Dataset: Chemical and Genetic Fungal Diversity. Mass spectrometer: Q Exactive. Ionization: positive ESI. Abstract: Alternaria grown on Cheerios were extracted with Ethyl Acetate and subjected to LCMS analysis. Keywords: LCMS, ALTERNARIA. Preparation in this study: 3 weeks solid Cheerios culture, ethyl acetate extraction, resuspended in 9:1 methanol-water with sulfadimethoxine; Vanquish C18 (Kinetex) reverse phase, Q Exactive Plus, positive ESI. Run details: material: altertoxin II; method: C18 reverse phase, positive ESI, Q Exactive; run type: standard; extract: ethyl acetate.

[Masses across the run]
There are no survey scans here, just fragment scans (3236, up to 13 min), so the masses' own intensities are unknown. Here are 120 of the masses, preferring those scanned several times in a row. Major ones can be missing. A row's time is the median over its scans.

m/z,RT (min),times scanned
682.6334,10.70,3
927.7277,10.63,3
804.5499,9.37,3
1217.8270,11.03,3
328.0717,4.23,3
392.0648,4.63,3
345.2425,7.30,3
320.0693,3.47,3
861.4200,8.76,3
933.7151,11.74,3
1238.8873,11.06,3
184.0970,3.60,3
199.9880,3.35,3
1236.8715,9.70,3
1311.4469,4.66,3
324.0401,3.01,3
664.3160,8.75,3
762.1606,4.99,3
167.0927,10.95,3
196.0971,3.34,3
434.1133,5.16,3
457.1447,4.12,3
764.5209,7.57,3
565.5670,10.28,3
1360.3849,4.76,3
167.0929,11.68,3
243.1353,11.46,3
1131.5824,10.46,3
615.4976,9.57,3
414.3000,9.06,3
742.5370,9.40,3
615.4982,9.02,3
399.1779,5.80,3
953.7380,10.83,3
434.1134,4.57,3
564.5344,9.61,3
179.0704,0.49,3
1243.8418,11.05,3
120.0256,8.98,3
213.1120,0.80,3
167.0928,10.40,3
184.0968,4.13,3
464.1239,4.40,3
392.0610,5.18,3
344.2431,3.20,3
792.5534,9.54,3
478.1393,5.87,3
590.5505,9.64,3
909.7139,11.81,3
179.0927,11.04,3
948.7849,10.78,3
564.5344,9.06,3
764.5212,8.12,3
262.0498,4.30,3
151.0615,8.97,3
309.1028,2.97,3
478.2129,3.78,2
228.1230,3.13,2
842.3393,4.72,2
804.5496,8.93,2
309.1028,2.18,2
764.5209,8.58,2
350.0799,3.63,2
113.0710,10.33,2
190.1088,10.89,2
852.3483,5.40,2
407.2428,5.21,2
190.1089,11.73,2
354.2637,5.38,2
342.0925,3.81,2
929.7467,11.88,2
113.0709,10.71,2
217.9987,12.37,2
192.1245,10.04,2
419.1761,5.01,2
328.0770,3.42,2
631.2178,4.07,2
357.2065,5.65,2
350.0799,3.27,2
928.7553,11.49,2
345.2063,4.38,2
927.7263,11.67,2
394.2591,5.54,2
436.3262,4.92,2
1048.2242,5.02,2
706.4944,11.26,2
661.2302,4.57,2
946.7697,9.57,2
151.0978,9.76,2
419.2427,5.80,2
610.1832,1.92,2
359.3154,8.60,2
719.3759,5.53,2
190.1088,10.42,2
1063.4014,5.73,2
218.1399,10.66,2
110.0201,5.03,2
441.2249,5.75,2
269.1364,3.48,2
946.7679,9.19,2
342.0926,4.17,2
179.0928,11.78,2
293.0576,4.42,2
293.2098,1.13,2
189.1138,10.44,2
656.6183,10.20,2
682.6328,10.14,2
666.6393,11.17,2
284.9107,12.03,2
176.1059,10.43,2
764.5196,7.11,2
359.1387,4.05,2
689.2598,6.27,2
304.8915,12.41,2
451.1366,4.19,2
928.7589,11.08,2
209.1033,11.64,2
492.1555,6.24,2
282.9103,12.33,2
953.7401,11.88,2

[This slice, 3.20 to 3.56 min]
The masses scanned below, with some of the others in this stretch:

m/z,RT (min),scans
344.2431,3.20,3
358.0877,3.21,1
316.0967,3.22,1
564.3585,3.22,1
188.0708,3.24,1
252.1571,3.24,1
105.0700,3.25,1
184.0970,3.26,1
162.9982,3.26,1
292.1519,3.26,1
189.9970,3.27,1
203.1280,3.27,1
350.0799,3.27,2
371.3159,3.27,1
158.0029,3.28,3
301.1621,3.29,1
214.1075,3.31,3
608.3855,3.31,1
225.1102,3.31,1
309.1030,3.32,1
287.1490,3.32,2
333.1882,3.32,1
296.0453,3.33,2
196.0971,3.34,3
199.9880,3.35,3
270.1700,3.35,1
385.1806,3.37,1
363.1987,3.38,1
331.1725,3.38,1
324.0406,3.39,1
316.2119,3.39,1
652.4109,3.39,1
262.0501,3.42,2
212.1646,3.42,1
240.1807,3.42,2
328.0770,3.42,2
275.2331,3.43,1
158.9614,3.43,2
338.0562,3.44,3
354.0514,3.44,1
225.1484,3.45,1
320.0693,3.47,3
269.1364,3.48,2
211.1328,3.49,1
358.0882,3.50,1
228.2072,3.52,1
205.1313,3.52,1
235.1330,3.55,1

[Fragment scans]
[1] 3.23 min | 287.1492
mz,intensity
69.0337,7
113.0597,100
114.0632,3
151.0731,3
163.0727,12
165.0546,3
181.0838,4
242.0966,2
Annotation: Ion formula C14H23O6+; adduct and structure open. This ion alone may not settle the call. Estimated probability 0.92.
Peak assignments: 69.0337 C4H5O+; 113.0597 C6H9O2+

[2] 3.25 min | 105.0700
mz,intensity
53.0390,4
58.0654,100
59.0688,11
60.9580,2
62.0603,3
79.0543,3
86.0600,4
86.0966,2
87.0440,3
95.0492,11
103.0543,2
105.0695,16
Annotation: Ion formula C8H9+; adduct and structure open. This scan alone may not settle the call. Much of the strong signal is not assigned to this ion.

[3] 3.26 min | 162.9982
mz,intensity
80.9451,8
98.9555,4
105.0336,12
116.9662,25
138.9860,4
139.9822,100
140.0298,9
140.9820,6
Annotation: Likely inorganic or metal-containing ion. Estimated probability 0.80.

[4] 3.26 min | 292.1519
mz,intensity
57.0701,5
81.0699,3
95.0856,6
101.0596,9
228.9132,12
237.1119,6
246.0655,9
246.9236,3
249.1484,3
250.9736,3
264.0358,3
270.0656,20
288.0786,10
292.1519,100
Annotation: Ion formula probably C14H23NNaO4+. This ion alone may not settle the call.

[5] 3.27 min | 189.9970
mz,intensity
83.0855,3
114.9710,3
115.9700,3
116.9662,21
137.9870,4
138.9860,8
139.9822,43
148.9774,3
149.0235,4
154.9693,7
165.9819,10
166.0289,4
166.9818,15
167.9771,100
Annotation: Likely inorganic or metal-containing ion. Estimated probability 0.80.

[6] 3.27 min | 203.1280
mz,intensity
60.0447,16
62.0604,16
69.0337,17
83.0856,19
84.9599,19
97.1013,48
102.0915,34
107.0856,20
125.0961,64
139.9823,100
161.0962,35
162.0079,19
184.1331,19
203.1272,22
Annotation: Ion formula C10H19O4+; adduct and structure open. This scan alone may not settle the call.

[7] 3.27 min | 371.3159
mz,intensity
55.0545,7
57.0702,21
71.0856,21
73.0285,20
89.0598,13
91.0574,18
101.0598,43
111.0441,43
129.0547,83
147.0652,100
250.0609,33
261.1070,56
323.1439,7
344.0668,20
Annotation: Likely Di(2-ethylhexyl) adipate, CCCCC(CC)COC(=O)CCCCC(=O)OCC(CC)CCCC or a close isomer (C22H42O4, [M+H]+). Estimated probability 0.89.
Chance of each structure for C22H42O4 [M+H]+: Di(2-ethylhexyl) adipate, CCCCC(CC)COC(=O)CCCCC(=O)OCC(CC)CCCC 0.42; none of these 0.58
Peak assignments: 55.0545 C4H7+; 57.0702 C4H9+; 71.0856 C5H11+; 73.0285 C3H5O2+; 101.0598 C5H9O2+; 111.0441 C6H7O2+; 129.0547 C6H9O3+; 147.0652 C6H11O4+

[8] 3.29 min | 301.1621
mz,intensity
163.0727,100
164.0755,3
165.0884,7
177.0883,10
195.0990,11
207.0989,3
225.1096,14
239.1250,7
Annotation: C11H21N6O4+; most likely C11H20N6O4 as [M+H]+. No structure assigned. Estimated probability 0.94.
Chance of each structure: COCNc1nc(N(CO)COC)nc(N(CO)COC)n1 as [M+H-H2O]+ 0.18; COCNc1nc(NC(C)=O)nc(N(COC)COC)n1 as [M+H]+ 0.07; COCN(CO)c1nc(NCO)nc(N(COC)COC)n1 as [M+H-H2O]+ 0.06; COCNc1nc(N(C)COC)nc(N(C=O)COC)n1 as [M+H]+ 0.04; none of these 0.65
Peak assignments: 163.0727 C6H7N6+; 165.0884 C6H9N6+; 195.0990 C7H11N6O+; 225.1096 C8H13N6O2+ (C3H8O2 lost); 239.1250 C9H15N6O2+ (C2H6O2 lost)

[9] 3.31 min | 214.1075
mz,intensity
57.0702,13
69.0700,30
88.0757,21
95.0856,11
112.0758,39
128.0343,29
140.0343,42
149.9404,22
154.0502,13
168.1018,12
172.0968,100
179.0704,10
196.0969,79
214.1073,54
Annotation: C10H16NO4+; most likely C10H15NO4 as [M+H]+. No structure assigned. Estimated probability 0.92.
Peak assignments: 57.0702 C4H9+; 69.0700 C5H9+; 88.0757 C4H10NO+; 95.0856 C7H11+; 112.0758 C6H10NO+; 128.0343 C5H6NO3+ (C5H10O lost); 140.0343 C6H6NO3+ (C4H10O lost); 154.0502 C7H8NO3+ (C3H8O lost); 168.1018 C9H14NO2+ (CH2O2 lost); 172.0968 C8H14NO3+ (C2H2O lost); 179.0704 C10H11O3+ (H2O + NH3 lost); 196.0969 C10H14NO3+ (H2O lost); 214.1073 C10H16NO4+ (precursor)

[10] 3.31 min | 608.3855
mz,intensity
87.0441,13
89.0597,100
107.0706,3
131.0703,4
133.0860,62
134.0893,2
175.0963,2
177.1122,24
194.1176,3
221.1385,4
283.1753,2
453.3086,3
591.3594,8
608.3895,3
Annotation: Formula C26H54O14, ion [M+NH4]+. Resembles HO-PEG13-OH (O(CCOCCOCCOCCOCCOCCO)CCOCCOCCOCCOCCOCCOCCO) but not peak for peak; possibly an isomer.
Peak assignments: 87.0441 C4H7O2+; 89.0597 C4H9O2+; 133.0860 C6H13O3+; 177.1122 C8H17O4+; 221.1385 C10H21O5+; 608.3895 C26H58NO14+ (precursor)

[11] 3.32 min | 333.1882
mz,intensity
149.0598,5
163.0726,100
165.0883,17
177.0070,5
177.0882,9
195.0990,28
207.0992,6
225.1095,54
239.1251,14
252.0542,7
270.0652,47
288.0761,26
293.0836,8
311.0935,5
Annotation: C12H25N6O5+; most likely C12H24N6O5 as [M+H]+. No structure assigned.

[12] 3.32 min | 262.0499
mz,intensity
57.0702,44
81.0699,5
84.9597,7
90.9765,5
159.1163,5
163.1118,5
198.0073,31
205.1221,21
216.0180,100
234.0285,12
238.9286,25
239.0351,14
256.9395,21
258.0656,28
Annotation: Fragments with one fitting formula: 57.0702 C4H9+.

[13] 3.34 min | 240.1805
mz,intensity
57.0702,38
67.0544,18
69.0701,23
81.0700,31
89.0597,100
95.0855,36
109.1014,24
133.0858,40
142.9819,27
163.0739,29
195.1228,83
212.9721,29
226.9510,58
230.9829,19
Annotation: Ion formula probably C10H26NO5+. This spectrum alone may not be enough to confirm it. Estimated probability 0.81.
Peak assignments: 57.0702 C4H9+; 67.0544 C5H7+; 69.0701 C5H9+; 81.0700 C6H9+; 89.0597 C4H9O2+; 95.0855 C7H11+; 109.1014 C8H13+; 195.1228 C8H19O5+ (C2H7N lost)

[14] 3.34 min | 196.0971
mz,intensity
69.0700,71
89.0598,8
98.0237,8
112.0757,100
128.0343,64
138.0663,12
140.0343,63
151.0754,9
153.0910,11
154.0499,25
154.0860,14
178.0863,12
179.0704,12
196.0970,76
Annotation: Ion formula C10H14NO3+; adduct and structure open. Estimated probability 0.99.
Peak assignments: 69.0700 C5H9+; 89.0598 C4H9O2+; 98.0237 C4H4NO2+ (C6H10O lost); 112.0757 C6H10NO+ (C4H4O2 lost); 128.0343 C5H6NO3+ (C5H8 lost); 140.0343 C6H6NO3+ (C4H8 lost); 151.0754 C9H11O2+ (CH3NO lost); 153.0910 C9H13O2+ (HNCO lost); 154.0499 C7H8NO3+ (C3H6 lost); 154.0860 C8H12NO2+ (C2H2O lost); 178.0863 C10H12NO2+ (H2O lost); 179.0704 C10H11O3+ (NH3 lost); 196.0970 C10H14NO3+ (precursor)

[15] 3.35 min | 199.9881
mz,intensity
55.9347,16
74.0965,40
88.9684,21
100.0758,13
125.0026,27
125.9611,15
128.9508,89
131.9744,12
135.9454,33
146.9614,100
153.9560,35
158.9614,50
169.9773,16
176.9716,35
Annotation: Likely inorganic or metal-containing ion. Estimated probability 0.80.

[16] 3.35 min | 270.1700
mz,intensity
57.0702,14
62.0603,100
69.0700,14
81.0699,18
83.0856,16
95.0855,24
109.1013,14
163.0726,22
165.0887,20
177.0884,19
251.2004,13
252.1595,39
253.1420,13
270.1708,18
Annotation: Ion formula C14H24NO4+; adduct and structure open. Estimated probability 1.00.
Peak assignments: 57.0702 C4H9+; 62.0603 C2H8NO+; 69.0700 C5H9+; 81.0699 C6H9+; 83.0856 C6H11+; 95.0855 C7H11+; 109.1013 C8H13+; 252.1595 C14H22NO3+ (H2O lost); 270.1708 C14H24NO4+ (precursor)

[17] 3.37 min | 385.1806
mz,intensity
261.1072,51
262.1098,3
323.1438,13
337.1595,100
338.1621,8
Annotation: Ion formula probably C13H26N6NaO6+. Estimated probability 0.67.
Chance of each structure for C13H26N6O6 [M+Na]+: COCN(COC)c1nc(N(CO)CO)nc(N(COC)COC)n1 0.32; COCN(CO)c1nc(N(CO)COC)nc(N(COC)COC)n1 0.12; none of these 0.56
Peak assignments: 261.1072 C8H15N5O5+•; 323.1438 C11H20N6NaO4+ (C2H6O2 lost); 337.1595 C12H22N6NaO4+ (CH4O2 lost)

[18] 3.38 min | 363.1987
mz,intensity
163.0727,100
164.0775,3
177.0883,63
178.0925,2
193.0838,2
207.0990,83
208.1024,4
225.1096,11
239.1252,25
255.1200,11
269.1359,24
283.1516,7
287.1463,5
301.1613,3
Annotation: C13H27N6O6+; most likely C13H26N6O6 as [M+H]+. No structure assigned. Estimated probability 0.94. Likely class: Organonitrogen compounds.
Chance of each structure for C13H26N6O6 [M+H]+: COCN(CO)c1nc(N(CO)COC)nc(N(COC)COC)n1 0.46; COCN(COC)c1nc(N(CO)CO)nc(N(COC)COC)n1 0.23; none of these 0.31
Peak assignments: 163.0727 C6H7N6+; 177.0883 C7H9N6+; 269.1359 C10H17N6O3+; 283.1516 C11H19N6O3+; 287.1463 C10H19N6O4+ (C3H8O2 lost)

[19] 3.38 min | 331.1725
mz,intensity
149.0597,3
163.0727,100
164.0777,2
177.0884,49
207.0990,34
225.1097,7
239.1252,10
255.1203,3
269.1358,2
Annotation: Ion formula probably C12H23N6O5+. Estimated probability 0.78.
Chance of each structure: COCN(COC)c1nc(NC=O)nc(N(COC)COC)n1 as [M+H]+ 0.08; COCN(CO)c1nc(N(CO)COC)nc(N(CO)COC)n1 as [M+H-H2O]+ 0.06; COCN(CO)c1nc(N(CO)CO)nc(N(COC)COC)n1 as [M+H-H2O]+ 0.03; none of these 0.83
Peak assignments: 163.0727 C6H7N6+; 177.0884 C7H9N6+; 225.1097 C8H13N6O2+; 239.1252 C9H15N6O2+ (C3H8O3 lost)

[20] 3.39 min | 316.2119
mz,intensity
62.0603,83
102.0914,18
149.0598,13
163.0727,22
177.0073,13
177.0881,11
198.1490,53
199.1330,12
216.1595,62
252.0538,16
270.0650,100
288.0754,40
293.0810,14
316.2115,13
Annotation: Ion formula probably C16H30NO5+. Estimated probability 0.63.
Peak assignments: 62.0603 C2H8NO+; 102.0914 C5H12NO+; 149.0598 C9H9O2+; 198.1490 C11H20NO2+; 199.1330 C11H19O3+; 216.1595 C11H22NO3+; 316.2115 C16H30NO5+ (precursor)

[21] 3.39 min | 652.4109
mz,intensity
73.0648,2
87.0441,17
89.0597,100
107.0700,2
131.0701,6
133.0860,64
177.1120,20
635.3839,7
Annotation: Formula C28H58O15, ion [M+NH4]+. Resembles HO-PEG14-OH (OCCOCCOCCOCCOCCOCCOCCOCCOCCOCCOCCOCCOCCOCCO) but not peak for peak; possibly an isomer.
Peak assignments: 73.0648 C4H9O+; 87.0441 C4H7O2+; 89.0597 C4H9O2+; 131.0701 C6H11O3+; 133.0860 C6H13O3+; 177.1120 C8H17O4+

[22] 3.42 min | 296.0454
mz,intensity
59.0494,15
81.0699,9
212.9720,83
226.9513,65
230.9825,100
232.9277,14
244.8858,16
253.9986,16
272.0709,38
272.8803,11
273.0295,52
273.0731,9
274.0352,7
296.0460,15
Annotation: Precursor loses C3H6 to 253.9986. Fragments with one fitting formula: 81.0699 C6H9+, 59.0494 C3H7O+.

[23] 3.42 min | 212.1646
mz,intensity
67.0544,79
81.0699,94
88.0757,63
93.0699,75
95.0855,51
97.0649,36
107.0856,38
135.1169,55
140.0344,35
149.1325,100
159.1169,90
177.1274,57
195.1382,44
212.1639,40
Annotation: C12H22NO2+; most likely C12H21NO2 as [M+H]+. No structure assigned. Estimated probability 0.77.
Peak assignments: 67.0544 C5H7+; 81.0699 C6H9+; 88.0757 C4H10NO+; 93.0699 C7H9+; 95.0855 C7H11+; 97.0649 C6H9O+; 107.0856 C8H11+; 135.1169 C10H15+ (C2H7NO2 lost); 149.1325 C11H17+ (CH5NO2 lost); 159.1169 C12H15+ (2 H2O + NH3 lost); 177.1274 C12H17O+ (H2O + NH3 lost); 195.1382 C12H19O2+ (NH3 lost); 212.1639 C12H22NO2+ (precursor)

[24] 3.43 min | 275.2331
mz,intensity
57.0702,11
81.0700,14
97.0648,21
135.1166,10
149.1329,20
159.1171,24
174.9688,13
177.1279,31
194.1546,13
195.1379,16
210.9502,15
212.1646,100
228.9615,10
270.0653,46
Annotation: Fragments with one fitting formula: 97.0648 C6H9O+, 81.0700 C6H9+, 57.0702 C4H9+.

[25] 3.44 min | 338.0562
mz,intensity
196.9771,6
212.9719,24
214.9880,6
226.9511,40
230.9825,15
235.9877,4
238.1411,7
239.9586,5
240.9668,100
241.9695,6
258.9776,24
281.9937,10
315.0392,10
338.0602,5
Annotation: Likely inorganic or metal-containing ion. Estimated probability 0.80.

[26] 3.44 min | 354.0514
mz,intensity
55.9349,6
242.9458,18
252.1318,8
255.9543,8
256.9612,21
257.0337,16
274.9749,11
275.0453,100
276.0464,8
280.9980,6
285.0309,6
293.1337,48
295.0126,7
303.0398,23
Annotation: Likely iron adduct ion: FeC13H18N2O6+. Estimated probability 0.64.

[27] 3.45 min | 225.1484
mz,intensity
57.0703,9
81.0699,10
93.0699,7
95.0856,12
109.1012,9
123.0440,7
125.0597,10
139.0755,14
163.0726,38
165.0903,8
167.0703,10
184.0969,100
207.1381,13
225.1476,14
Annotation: Ion formula probably C13H21O3+. Much of the strong signal is not assigned to this ion.

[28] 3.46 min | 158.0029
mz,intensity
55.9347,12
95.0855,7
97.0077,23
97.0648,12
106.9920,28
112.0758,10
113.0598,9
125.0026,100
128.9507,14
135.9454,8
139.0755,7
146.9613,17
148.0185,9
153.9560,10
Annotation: Not annotated.

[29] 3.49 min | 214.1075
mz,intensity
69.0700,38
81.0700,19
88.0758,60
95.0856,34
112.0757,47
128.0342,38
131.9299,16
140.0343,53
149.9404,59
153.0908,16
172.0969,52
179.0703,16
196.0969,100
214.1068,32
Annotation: C10H16NO4+; most likely C10H15NO4 as [M+H]+. No structure assigned. Estimated probability 0.82.
Peak assignments: 69.0700 C5H9+; 81.0700 C6H9+; 88.0758 C4H10NO+; 95.0856 C7H11+; 112.0757 C6H10NO+; 128.0342 C5H6NO3+ (C5H10O lost); 140.0343 C6H6NO3+ (C4H10O lost); 153.0908 C9H13O2+ (CH3NO2 lost); 172.0969 C8H14NO3+ (C2H2O lost); 179.0703 C10H11O3+ (H2O + NH3 lost); 196.0969 C10H14NO3+ (H2O lost); 214.1068 C10H16NO4+ (precursor)

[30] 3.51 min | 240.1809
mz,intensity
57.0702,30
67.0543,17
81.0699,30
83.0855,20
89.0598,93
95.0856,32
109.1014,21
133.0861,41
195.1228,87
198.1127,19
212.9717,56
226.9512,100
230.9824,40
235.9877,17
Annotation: Precursor loses C2H7N to 195.1228.

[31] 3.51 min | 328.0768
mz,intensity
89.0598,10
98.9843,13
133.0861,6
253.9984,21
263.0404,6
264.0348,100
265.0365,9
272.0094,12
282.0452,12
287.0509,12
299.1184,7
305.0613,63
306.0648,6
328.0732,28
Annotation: Fragments with one fitting formula: 89.0598 C4H9O2+.

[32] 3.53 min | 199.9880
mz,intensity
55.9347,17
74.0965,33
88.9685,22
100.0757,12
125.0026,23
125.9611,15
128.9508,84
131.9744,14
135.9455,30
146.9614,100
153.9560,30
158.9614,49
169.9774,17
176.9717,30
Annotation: Likely iron adduct ion: FeC5H8N2O3+. Estimated probability 0.94.

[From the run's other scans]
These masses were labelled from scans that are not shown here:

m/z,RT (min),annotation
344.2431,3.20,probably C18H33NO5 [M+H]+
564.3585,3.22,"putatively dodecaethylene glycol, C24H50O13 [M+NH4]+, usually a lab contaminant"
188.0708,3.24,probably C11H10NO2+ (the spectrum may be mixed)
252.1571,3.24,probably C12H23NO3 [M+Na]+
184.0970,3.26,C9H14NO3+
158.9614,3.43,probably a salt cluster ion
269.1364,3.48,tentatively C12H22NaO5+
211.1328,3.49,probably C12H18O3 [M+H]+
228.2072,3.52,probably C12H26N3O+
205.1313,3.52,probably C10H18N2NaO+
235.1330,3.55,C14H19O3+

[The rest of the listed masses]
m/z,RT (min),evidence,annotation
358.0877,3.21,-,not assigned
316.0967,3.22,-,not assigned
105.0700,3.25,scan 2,probably C8H9+ (the spectrum may be mixed)
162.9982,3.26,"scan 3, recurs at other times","probably an inorganic or metal-containing ion (perhaps background, or a peak's tail)"
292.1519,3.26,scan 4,tentatively C14H23NNaO4+
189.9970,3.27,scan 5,probably an inorganic or metal-containing ion
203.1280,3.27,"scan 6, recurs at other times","probably C10H19O4+ (perhaps background, or a peak's tail)"
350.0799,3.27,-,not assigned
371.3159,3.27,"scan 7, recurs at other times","likely Di(2-ethylhexyl) adipate or an isomer, C22H42O4 [M+H]+, usually a lab contaminant (perhaps background, or a peak's tail)"
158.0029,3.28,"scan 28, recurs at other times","not assigned (perhaps background, or a peak's tail)"
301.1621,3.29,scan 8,probably C11H20N6O4 [M+H]+
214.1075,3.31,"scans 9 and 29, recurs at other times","probably C10H15NO4 [M+H]+ (perhaps background, or a peak's tail)"
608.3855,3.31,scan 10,"tentatively HO-PEG13-OH or an isomer, C26H54O14 [M+NH4]+, usually a lab contaminant"
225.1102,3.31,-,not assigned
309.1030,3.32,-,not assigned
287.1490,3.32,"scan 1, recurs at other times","probably C14H23O6+ (perhaps background, or a peak's tail)"
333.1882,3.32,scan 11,probably C12H24N6O5 [M+H]+
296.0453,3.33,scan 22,not assigned
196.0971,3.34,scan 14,C10H14NO3+
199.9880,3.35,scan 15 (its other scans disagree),probably an inorganic or metal-containing ion
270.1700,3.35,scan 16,C14H24NO4+
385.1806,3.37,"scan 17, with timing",probably [M+Na]+ of the molecule that gives 363.1987 (C13H26N6O6)
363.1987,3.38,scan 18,probably C13H26N6O6 [M+H]+
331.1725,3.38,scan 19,tentatively C12H23N6O5+
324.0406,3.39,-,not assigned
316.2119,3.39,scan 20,tentatively C16H30NO5+
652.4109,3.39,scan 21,"tentatively HO-PEG14-OH or an isomer, C28H58O15 [M+NH4]+, usually a lab contaminant"
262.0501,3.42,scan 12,not assigned
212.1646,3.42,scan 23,probably C12H21NO2 [M+H]+
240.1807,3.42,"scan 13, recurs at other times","tentatively C10H26NO5+ (perhaps background, or a peak's tail)"
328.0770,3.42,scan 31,not assigned
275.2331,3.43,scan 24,not assigned
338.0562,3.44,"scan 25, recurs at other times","probably an inorganic or metal-containing ion (perhaps background, or a peak's tail)"
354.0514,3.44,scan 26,probably an iron adduct ion
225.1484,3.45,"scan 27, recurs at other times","tentatively C13H21O3+ (the spectrum may be mixed) (perhaps background, or a peak's tail)"
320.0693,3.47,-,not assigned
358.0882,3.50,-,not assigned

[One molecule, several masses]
- At 3.38 min, 2 masses probably come from one molecule, C13H26N6O6: 363.1987 [M+H]+ and 385.1806 [M+Na]+.